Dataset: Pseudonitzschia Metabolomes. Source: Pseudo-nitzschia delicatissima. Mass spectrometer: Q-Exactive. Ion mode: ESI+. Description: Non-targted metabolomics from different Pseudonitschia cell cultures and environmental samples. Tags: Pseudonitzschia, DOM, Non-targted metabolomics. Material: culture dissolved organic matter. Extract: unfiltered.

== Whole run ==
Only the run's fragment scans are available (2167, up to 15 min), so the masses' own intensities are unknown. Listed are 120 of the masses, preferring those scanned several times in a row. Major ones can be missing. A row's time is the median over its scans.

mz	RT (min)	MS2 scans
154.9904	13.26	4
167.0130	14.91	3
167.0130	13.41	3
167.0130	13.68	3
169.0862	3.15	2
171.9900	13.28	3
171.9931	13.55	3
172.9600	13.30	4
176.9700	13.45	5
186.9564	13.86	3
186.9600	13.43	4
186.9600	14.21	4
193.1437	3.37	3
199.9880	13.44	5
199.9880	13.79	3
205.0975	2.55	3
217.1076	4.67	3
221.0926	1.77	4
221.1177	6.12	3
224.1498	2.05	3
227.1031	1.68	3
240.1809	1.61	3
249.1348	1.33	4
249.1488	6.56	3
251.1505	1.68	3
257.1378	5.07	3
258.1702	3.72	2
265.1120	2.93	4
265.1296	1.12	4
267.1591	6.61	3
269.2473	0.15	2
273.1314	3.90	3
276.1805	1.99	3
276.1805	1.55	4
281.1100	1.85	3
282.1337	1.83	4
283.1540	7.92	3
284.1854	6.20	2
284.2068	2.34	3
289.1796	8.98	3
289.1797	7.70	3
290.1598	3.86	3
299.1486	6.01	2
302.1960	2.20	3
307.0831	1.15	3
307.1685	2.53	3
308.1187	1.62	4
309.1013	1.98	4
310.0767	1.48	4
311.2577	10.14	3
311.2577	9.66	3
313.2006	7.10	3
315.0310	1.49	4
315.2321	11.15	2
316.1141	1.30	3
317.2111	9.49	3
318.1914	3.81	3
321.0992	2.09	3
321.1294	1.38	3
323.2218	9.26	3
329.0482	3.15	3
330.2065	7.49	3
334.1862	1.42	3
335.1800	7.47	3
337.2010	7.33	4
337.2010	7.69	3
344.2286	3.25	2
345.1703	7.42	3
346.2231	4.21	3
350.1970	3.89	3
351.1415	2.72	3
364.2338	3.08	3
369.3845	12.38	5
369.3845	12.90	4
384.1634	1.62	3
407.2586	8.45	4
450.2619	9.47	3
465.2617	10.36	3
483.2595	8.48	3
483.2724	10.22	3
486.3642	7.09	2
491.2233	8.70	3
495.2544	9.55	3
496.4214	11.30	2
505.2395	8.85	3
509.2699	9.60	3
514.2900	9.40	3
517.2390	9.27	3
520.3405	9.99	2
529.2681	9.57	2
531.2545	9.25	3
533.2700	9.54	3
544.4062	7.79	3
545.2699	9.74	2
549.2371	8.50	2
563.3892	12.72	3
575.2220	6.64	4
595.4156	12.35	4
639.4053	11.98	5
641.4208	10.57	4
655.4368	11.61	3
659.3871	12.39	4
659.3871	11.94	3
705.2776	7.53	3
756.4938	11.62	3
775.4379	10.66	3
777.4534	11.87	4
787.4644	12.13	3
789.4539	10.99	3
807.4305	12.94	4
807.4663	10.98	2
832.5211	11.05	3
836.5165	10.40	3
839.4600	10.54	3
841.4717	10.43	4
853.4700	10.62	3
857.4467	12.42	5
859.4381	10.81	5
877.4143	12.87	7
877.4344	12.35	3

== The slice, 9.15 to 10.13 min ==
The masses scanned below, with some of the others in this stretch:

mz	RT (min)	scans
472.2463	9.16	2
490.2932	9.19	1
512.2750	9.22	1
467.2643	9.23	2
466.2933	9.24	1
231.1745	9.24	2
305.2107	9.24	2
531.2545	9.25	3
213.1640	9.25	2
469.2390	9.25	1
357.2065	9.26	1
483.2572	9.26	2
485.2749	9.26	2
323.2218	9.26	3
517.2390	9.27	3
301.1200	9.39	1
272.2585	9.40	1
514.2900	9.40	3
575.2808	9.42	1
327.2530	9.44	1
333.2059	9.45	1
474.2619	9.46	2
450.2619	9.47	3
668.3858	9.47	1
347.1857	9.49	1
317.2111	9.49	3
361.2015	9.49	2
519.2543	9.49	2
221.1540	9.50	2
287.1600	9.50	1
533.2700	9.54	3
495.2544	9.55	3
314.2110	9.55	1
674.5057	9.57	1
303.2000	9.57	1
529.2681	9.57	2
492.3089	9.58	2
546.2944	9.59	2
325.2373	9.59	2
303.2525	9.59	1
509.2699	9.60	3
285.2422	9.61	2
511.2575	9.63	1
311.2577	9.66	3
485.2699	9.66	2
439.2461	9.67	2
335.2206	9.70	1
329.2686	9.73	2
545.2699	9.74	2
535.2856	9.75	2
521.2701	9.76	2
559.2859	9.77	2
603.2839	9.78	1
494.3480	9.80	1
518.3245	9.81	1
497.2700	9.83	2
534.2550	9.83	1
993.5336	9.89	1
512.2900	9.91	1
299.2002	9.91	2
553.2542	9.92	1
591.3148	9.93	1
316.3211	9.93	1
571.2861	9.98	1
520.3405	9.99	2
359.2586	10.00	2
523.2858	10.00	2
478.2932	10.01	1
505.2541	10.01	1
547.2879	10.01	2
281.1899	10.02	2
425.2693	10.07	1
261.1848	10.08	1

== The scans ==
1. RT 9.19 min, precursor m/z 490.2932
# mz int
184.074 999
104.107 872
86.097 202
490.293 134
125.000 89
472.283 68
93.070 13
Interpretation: [M+H]+ of LPC 16:3, C24H44NO7P (rule-based lipid annotation).
Annotated peaks:
  86.097 C5H12N+
  104.107 C5H14NO+
  125.000 C2H6O4P+
  184.074 C5H15NO4P+
  472.283 C24H43NO6P+ loss of H2O
  490.293 precursor

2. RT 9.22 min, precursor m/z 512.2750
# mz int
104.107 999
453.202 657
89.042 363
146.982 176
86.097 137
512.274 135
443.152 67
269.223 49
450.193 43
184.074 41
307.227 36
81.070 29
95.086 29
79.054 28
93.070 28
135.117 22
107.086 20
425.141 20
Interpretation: Elutes with scan 1, and the two masses fit one molecule, C24H44NO7P, as [M+H]+ there and [M+Na]+ here. A weak lead: LPC 16:3, C24H44NO7P, [M+Na]+. (p = 0.50).
Annotated peaks:
  86.097 C5H12N+
  104.107 C5H14NO+
  146.982 C2H5NaO4P+
  453.202 C21H35NaO7P+ loss of C3H9N
  512.274 precursor

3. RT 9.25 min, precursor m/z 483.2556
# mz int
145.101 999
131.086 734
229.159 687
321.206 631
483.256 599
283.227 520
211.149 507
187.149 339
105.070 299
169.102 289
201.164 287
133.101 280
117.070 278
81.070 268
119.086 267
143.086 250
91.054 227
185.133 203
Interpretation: By mass alone: 169.102 C13H13+, 145.101 C11H13+, 143.086 C11H11+, 133.101 C10H13+, 131.086 C10H11+, 119.086 C9H11+, 117.070 C9H9+, 105.070 C8H9+, 91.054 C7H7+, 81.070 C6H9+. Tentative formulas, best first: C20H39N2O11+, score 0.39. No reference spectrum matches.

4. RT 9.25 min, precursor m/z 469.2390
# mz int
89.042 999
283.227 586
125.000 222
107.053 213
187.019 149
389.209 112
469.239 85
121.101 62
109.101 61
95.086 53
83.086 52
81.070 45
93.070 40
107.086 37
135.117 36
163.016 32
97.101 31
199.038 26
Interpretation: By mass alone: 121.101 C9H13+, 109.101 C8H13+, 95.086 C7H11+, 83.086 C6H11+. Formula: undetermined. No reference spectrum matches.

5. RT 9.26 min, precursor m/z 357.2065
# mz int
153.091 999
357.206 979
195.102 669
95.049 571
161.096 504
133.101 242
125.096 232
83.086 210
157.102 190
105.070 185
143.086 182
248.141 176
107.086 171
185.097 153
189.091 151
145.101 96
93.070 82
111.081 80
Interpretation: Ion formula C22H29O4+; adduct and structure open. (p = 1.00).
Annotated peaks:
  83.086 C6H11+
  93.070 C7H9+
  95.049 C6H7O+
  105.070 C8H9+
  107.086 C8H11+
  111.081 C7H11O+
  125.096 C8H13O+
  133.101 C10H13+
  143.086 C11H11+
  145.101 C11H13+
  153.091 C9H13O2+
  157.102 C12H13+
  161.096 C11H13O+
  185.097 C13H13O+
  189.091 C12H13O2+
  195.102 C11H15O3+
  248.141 C15H20O3+•
  357.206 precursor

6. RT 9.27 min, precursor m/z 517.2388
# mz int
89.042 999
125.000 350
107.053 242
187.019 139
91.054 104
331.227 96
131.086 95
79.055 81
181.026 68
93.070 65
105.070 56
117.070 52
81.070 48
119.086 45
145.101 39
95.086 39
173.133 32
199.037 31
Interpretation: By mass alone: 131.086 C10H11+, 117.070 C9H9+, 105.070 C8H9+, 93.070 C7H9+, 91.054 C7H7+, 79.055 C6H7+. Formula: undetermined. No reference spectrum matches.

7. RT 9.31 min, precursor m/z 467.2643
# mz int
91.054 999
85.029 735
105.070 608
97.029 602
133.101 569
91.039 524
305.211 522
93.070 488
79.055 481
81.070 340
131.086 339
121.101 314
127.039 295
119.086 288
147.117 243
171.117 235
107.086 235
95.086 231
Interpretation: Probably MGMG 16:4, C25H40O9, as [M+H-H2O]+. (p = 0.78).
Annotated peaks:
  79.055 C6H7+
  81.070 C6H9+
  85.029 C4H5O2+
  91.039 C3H7O3+
  91.054 C7H7+
  93.070 C7H9+
  95.086 C7H11+
  97.029 C5H5O2+
  105.070 C8H9+
  107.086 C8H11+
  119.086 C9H11+
  121.101 C9H13+
  127.039 C6H7O3+
  131.086 C10H11+
  133.101 C10H13+
  147.117 C11H15+
  171.117 C13H15+
  305.211 C19H29O3+

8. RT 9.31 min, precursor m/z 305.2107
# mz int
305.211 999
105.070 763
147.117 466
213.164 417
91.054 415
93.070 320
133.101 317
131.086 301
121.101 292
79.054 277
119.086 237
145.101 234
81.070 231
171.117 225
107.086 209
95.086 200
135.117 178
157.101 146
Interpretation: A weak lead: MG 16:4, C19H30O4, [M+H-H2O]+. (p = 0.64).
Annotated peaks:
  79.054 C6H7+
  81.070 C6H9+
  91.054 C7H7+
  93.070 C7H9+
  95.086 C7H11+
  105.070 C8H9+
  107.086 C8H11+
  119.086 C9H11+
  121.101 C9H13+
  131.086 C10H11+
  133.101 C10H13+
  135.117 C10H15+
  145.101 C11H13+
  147.117 C11H15+
  157.101 C12H13+
  171.117 C13H15+
  213.164 C16H21+ loss of C3H8O3
  305.211 precursor

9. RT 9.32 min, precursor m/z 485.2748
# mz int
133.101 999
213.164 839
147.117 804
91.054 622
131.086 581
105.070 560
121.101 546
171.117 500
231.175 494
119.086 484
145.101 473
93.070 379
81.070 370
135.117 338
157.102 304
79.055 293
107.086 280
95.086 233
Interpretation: A weak lead: MGMG 16:4, C25H40O9, [M+H]+. (p = 0.60).
Annotated peaks:
  79.055 C6H7+
  81.070 C6H9+
  91.054 C7H7+
  93.070 C7H9+
  95.086 C7H11+
  105.070 C8H9+
  107.086 C8H11+
  119.086 C9H11+
  121.101 C9H13+
  131.086 C10H11+
  133.101 C10H13+
  135.117 C10H15+
  145.101 C11H13+
  147.117 C11H15+
  157.102 C12H13+
  171.117 C13H15+
  213.164 C16H21+
  231.175 C16H23O+

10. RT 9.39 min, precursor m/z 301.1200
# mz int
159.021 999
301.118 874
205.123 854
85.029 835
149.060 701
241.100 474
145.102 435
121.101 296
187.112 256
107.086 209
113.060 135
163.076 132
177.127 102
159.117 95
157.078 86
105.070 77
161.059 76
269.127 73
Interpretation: Losses from the precursor: C2H4O2 to 241.100. Tentative formulas, best first: C14H22O5P+, score 0.68. The first would be C14H21O5P as [M+H]+. If C14H22O5P+: fragment formulas: 241.100 C12H18O3P+, 205.123 C13H17O2+, 187.112 C13H15O+, 177.127 C12H17O+, 163.076 C10H11O2+, 161.059 C10H9O2+, 159.117 C12H15+, 159.021 C6H8O3P+, 149.060 C9H9O2+, 145.102 C11H13+, 121.101 C9H13+, 113.060 C6H9O2+, 107.086 C8H11+, 105.070 C8H9+, 85.029 C4H5O2+. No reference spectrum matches.

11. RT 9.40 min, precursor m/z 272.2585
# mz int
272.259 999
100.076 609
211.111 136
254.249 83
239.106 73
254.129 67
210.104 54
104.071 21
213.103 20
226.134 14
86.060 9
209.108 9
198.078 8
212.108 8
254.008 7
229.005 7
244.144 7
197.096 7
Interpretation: Losses from the precursor: H2O to 254.249. Tentative formulas, best first: C16H34NO2+, score 0.82. The first would be C16H33NO2 as [M+H]+. If C16H34NO2+: assigned ions: 254.249 C16H32NO+, 100.076 C5H10NO+. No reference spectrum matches.

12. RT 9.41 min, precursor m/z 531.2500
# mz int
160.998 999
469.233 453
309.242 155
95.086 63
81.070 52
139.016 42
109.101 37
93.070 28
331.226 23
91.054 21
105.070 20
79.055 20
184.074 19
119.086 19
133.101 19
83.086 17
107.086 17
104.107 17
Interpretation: By mass alone: 95.086 C7H11+, 81.070 C6H9+. Formula: undetermined. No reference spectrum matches.

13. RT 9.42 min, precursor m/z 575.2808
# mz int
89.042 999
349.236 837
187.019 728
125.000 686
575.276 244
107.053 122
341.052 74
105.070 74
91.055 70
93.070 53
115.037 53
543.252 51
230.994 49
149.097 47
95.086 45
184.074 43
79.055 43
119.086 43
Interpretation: By mass alone: 105.070 C8H9+, 93.070 C7H9+, 91.055 C7H7+. Formula: undetermined. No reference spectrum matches.

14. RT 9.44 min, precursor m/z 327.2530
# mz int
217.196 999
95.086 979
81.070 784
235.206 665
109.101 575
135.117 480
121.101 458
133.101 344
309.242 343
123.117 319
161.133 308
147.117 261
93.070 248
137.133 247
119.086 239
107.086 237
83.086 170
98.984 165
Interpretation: A weak lead: MG 16:2, C19H34O4, [M+H]+. (p = 0.68).
Annotated peaks:
  81.070 C6H9+
  83.086 C6H11+
  93.070 C7H9+
  95.086 C7H11+
  107.086 C8H11+
  109.101 C8H13+
  119.086 C9H11+
  121.101 C9H13+
  123.117 C9H15+
  133.101 C10H13+
  135.117 C10H15+
  137.133 C10H17+
  147.117 C11H15+
  161.133 C12H17+
  217.196 C16H25+
  235.206 C16H27O+ loss of C3H8O3
  309.242 C19H33O3+ loss of H2O

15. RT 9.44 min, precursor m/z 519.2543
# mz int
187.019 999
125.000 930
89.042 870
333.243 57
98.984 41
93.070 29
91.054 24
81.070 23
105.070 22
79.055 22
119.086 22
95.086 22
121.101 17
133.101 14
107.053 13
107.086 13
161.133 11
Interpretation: Best ion formula, uncertain: C25H44O7PS+. (p = 0.58).
Annotated peaks:
  89.042 C4H9S+
  98.984 H4O4P+
  125.000 C2H6O4P+
  333.243 C21H33O3+

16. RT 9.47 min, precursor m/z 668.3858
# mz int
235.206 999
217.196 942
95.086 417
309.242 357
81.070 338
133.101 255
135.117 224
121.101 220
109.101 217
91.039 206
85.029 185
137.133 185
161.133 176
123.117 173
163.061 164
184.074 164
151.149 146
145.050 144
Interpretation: Best ion formula, uncertain: C31H58NO14+.
Annotated peaks:
  81.070 C6H9+
  85.029 C4H5O2+
  91.039 C3H7O3+
  95.086 C7H11+
  109.101 C8H13+
  121.101 C9H13+
  123.117 C9H15+
  133.101 C10H13+
  135.117 C10H15+
  137.133 C10H17+
  145.050 C6H9O4+
  151.149 C11H19+
  161.133 C12H17+
  163.061 C6H11O5+
  217.196 C16H25+
  235.206 C16H27O+
  309.242 C19H33O3+

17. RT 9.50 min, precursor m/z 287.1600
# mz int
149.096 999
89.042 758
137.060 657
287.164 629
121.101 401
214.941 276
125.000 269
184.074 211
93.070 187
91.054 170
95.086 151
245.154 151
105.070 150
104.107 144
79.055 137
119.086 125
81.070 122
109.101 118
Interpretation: By mass alone: 149.096 C10H13O+, 121.101 C9H13+, 119.086 C9H11+, 109.101 C8H13+, 105.070 C8H9+, 104.107 C5H14NO+, 95.086 C7H11+, 93.070 C7H9+, 91.054 C7H7+, 81.070 C6H9+, 79.055 C6H7+. Formula: undetermined. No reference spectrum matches.

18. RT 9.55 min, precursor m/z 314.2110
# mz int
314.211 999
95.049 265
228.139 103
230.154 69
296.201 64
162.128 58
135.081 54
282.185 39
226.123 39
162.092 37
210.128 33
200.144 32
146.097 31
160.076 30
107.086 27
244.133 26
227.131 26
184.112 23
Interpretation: Best formula C20H27NO2 as [M+H]+; not identified further.
Annotated peaks:
  95.049 C6H7O+
  107.086 C8H11+
  135.081 C9H11O+
  146.097 C10H12N+
  160.076 C10H10NO+
  162.092 C10H12NO+
  162.128 C11H16N+
  184.112 C13H14N+
  200.144 C14H18N+
  210.128 C15H16N+
  226.123 C15H16NO+ loss of C5H12O
  228.139 C15H18NO+ loss of C5H10O
  230.154 C15H20NO+ loss of C5H8O
  244.133 C15H18NO2+ loss of C5H10
  282.185 C19H24NO+ loss of CH4O
  296.201 C20H26NO+ loss of H2O
  314.211 precursor

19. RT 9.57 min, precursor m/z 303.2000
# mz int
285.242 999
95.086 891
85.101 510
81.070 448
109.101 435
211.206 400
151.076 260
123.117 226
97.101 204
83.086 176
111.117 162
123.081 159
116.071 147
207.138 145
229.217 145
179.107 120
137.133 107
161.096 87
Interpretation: By mass alone: 137.133 C10H17+, 123.117 C9H15+, 111.117 C8H15+, 109.101 C8H13+, 97.101 C7H13+, 95.086 C7H11+, 85.101 C6H13+, 83.086 C6H11+, 81.070 C6H9+. Formula: undetermined. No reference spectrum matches.

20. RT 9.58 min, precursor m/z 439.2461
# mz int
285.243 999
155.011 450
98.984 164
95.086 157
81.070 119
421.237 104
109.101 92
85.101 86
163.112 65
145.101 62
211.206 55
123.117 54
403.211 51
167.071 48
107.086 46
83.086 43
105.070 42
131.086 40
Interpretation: A weak lead: LPG 14:0, C20H41O9P, [M+H-H2O]+. (p = 0.69).
Annotated peaks:
  81.070 C6H9+
  83.086 C6H11+
  85.101 C6H13+
  95.086 C7H11+
  98.984 H4O4P+
  105.070 C8H9+
  107.086 C8H11+
  109.101 C8H13+
  123.117 C9H15+
  131.086 C10H11+
  145.101 C11H13+
  155.011 C3H8O5P+
  163.112 C11H15O+
  167.071 C9H11O3+
  211.206 C14H27O+
  285.243 C17H33O3+
  421.237 C20H38O7P+ loss of H2O

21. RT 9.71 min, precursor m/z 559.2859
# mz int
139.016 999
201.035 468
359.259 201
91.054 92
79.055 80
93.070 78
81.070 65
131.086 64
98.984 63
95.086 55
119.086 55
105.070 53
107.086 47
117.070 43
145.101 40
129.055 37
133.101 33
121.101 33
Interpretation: Best ion formula, uncertain: C28H48O7PS+. (p = 0.85).
Annotated peaks:
  79.055 C6H7+
  81.070 C6H9+
  91.054 C7H7+
  93.070 C7H9+
  95.086 C7H11+
  98.984 H4O4P+
  105.070 C8H9+
  107.086 C8H11+
  117.070 C9H9+
  119.086 C9H11+
  131.086 C10H11+
  139.016 C3H8O4P+
  359.259 C23H35O3+

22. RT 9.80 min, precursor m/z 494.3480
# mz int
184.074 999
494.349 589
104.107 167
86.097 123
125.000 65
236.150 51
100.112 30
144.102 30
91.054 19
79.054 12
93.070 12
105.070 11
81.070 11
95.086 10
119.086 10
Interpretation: By mass alone: 104.107 C5H14NO+, 86.097 C5H12N+. Formula: undetermined. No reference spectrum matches.

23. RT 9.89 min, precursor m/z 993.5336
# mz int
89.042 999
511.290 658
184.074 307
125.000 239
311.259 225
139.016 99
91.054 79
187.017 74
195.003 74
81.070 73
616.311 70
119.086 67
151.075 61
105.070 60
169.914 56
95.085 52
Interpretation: By mass alone: 119.086 C9H11+, 105.070 C8H9+, 95.085 C7H11+, 91.054 C7H7+, 81.070 C6H9+. Formula: undetermined. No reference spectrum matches.

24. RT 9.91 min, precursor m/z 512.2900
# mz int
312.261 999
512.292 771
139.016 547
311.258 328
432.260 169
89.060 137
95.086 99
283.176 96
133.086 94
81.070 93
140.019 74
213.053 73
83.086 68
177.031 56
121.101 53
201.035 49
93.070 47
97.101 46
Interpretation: By mass alone: 133.086 C6H13O3+, 121.101 C9H13+, 95.086 C7H11+, 89.060 C4H9O2+, 83.086 C6H11+, 81.070 C6H9+. Formula: undetermined. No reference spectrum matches.

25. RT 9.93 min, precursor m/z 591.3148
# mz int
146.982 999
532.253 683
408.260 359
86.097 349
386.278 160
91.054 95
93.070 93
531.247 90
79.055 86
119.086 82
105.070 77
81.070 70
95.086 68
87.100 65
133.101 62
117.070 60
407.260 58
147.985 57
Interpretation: Best ion formula, uncertain: C28H43N6O8+. The call may need more than this one scan. (p = 0.63).
Annotated peaks:
  79.055 C6H7+
  81.070 C6H9+
  86.097 C5H12N+
  91.054 C7H7+
  93.070 C7H9+
  95.086 C7H11+
  105.070 C8H9+
  117.070 C9H9+
  119.086 C9H11+
  133.101 C10H13+
  531.247 C26H35N4O8+ loss of C2H8N2
  532.253 C26H36N4O8+•

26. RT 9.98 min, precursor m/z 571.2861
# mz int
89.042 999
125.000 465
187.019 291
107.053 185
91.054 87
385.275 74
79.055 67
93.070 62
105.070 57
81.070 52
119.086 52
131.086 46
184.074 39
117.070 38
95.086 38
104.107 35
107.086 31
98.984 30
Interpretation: By mass alone: 119.086 C9H11+, 105.070 C8H9+, 93.070 C7H9+, 91.054 C7H7+, 81.070 C6H9+, 79.055 C6H7+. Formula: undetermined. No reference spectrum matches.

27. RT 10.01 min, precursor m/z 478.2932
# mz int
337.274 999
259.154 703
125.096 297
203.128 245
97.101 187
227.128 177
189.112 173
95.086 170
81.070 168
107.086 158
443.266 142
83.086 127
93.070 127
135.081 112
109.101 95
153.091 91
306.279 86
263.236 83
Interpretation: LPE 18:2, C23H44NO7P, [M+H]+; lysophosphatidylethanolamine by its class-specific fragments.
Annotated peaks:
  81.070 C6H9+
  83.086 C6H11+
  93.070 C7H9+
  95.086 C7H11+
  97.101 C7H13+
  107.086 C8H11+
  109.101 C8H13+
  125.096 C8H13O+
  135.081 C9H11O+
  153.091 C9H13O2+
  189.112 C9H17O4+
  203.128 C10H19O4+
  227.128 C12H19O4+
  263.236 C18H31O+
  306.279 C20H36NO+
  337.274 C21H37O3+

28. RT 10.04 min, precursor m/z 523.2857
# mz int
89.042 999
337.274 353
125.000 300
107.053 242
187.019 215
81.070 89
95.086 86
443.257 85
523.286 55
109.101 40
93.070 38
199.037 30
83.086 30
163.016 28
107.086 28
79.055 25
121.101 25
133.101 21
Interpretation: By mass alone: 95.086 C7H11+, 81.070 C6H9+. Formula: undetermined. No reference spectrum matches.

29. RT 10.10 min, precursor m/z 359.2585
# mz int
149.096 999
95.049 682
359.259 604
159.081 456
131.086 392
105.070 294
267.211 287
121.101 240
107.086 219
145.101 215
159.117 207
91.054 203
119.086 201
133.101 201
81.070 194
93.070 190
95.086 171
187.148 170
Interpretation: Ion formula C23H35O3+; adduct and structure open. (p = 1.00).
Annotated peaks:
  81.070 C6H9+
  91.054 C7H7+
  93.070 C7H9+
  95.049 C6H7O+
  95.086 C7H11+
  105.070 C8H9+
  107.086 C8H11+
  119.086 C9H11+
  121.101 C9H13+
  131.086 C10H11+
  133.101 C10H13+
  145.101 C11H13+
  149.096 C10H13O+
  159.081 C11H11O+
  159.117 C12H15+
  187.148 C14H19+
  267.211 C20H27+ loss of C3H8O3
  359.259 precursor

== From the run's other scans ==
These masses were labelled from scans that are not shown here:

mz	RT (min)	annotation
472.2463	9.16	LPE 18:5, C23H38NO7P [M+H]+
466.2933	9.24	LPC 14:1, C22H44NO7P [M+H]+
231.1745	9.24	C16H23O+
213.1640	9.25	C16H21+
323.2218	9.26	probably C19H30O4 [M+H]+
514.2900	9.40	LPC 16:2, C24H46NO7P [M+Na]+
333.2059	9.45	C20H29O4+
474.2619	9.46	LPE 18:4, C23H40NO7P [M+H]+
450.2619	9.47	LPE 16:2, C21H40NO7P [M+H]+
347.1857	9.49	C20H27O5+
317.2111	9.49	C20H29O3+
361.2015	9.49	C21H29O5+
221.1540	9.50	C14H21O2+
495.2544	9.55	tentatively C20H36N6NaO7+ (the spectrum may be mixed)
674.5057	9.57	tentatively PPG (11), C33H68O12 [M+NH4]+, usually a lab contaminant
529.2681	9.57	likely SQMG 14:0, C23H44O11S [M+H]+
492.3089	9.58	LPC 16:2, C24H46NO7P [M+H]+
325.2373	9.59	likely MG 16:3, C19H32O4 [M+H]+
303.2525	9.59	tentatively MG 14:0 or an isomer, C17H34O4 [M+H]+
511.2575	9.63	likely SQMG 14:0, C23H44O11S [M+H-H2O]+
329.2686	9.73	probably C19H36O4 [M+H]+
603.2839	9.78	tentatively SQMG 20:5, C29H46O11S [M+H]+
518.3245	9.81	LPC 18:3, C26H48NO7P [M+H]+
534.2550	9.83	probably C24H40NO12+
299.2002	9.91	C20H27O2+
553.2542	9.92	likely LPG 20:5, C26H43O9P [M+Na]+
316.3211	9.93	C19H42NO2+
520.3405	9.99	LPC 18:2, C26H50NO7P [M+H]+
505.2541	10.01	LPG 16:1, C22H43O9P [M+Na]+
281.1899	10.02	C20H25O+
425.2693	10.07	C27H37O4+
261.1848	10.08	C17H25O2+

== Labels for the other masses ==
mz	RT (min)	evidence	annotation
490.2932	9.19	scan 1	LPC 16:3, C24H44NO7P [M+H]+
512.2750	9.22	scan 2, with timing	probably [M+Na]+ of the molecule that gives 490.2932 (LPC 16:3)
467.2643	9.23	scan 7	likely MGMG 16:4, C25H40O9 [M+H-H2O]+
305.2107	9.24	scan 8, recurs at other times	tentatively MG 16:4, C19H30O4 [M+H-H2O]+ (perhaps background, or a peak's tail)
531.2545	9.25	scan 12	unknown
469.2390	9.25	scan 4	unknown
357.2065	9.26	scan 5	C22H29O4+
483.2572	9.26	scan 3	unknown
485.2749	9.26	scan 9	tentatively MGMG 16:4, C25H40O9 [M+H]+
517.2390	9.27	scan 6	unknown
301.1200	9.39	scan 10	unknown
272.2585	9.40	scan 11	unknown
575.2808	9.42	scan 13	unknown
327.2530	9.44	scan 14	tentatively MG 16:2, C19H34O4 [M+H]+
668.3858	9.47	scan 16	tentatively C31H58NO14+
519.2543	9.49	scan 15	tentatively C25H44O7PS+
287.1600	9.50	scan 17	unknown
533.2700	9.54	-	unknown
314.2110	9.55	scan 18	probably C20H27NO2 [M+H]+
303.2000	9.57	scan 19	unknown
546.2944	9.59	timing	probably [M+NH4]+ of the molecule that gives 529.2681 (likely SQMG 14:0)
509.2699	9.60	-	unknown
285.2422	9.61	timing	probably [M+H-H2O]+ of the molecule that gives 303.2525 (tentatively MG 14:0 or an isomer)
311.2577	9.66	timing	probably [M+H-H2O]+ of the molecule that gives 329.2686 (C19H36O4)
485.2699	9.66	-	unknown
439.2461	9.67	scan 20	tentatively LPG 14:0, C20H41O9P [M+H-H2O]+
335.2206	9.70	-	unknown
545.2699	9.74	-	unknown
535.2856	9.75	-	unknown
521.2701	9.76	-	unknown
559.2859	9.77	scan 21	tentatively C28H48O7PS+
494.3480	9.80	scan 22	unknown
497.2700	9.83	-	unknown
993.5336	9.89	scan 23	unknown
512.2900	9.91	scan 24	unknown
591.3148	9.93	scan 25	tentatively C28H43N6O8+
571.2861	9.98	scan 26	unknown
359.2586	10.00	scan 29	C23H35O3+
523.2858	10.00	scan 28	unknown
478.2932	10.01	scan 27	LPE 18:2, C23H44NO7P [M+H]+
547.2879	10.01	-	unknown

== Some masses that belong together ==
- At 9.19 min, 2 masses probably come from one molecule, LPC 16:3 (C24H44NO7P): 490.2932 [M+H]+ and 512.2750 [M+Na]+.
- At 9.57 min, 2 masses probably come from one molecule, likely SQMG 14:0 (C23H44O11S): 529.2681 [M+H]+ and 546.2944 [M+NH4]+.
- At 9.59 min, 2 masses probably come from one molecule, tentatively MG 14:0 or an isomer (C17H34O4): 303.2525 [M+H]+ and 285.2422 [M+H-H2O]+.
- At 9.73 min, 2 masses probably come from one molecule, C19H36O4: 329.2686 [M+H]+ and 311.2577 [M+H-H2O]+.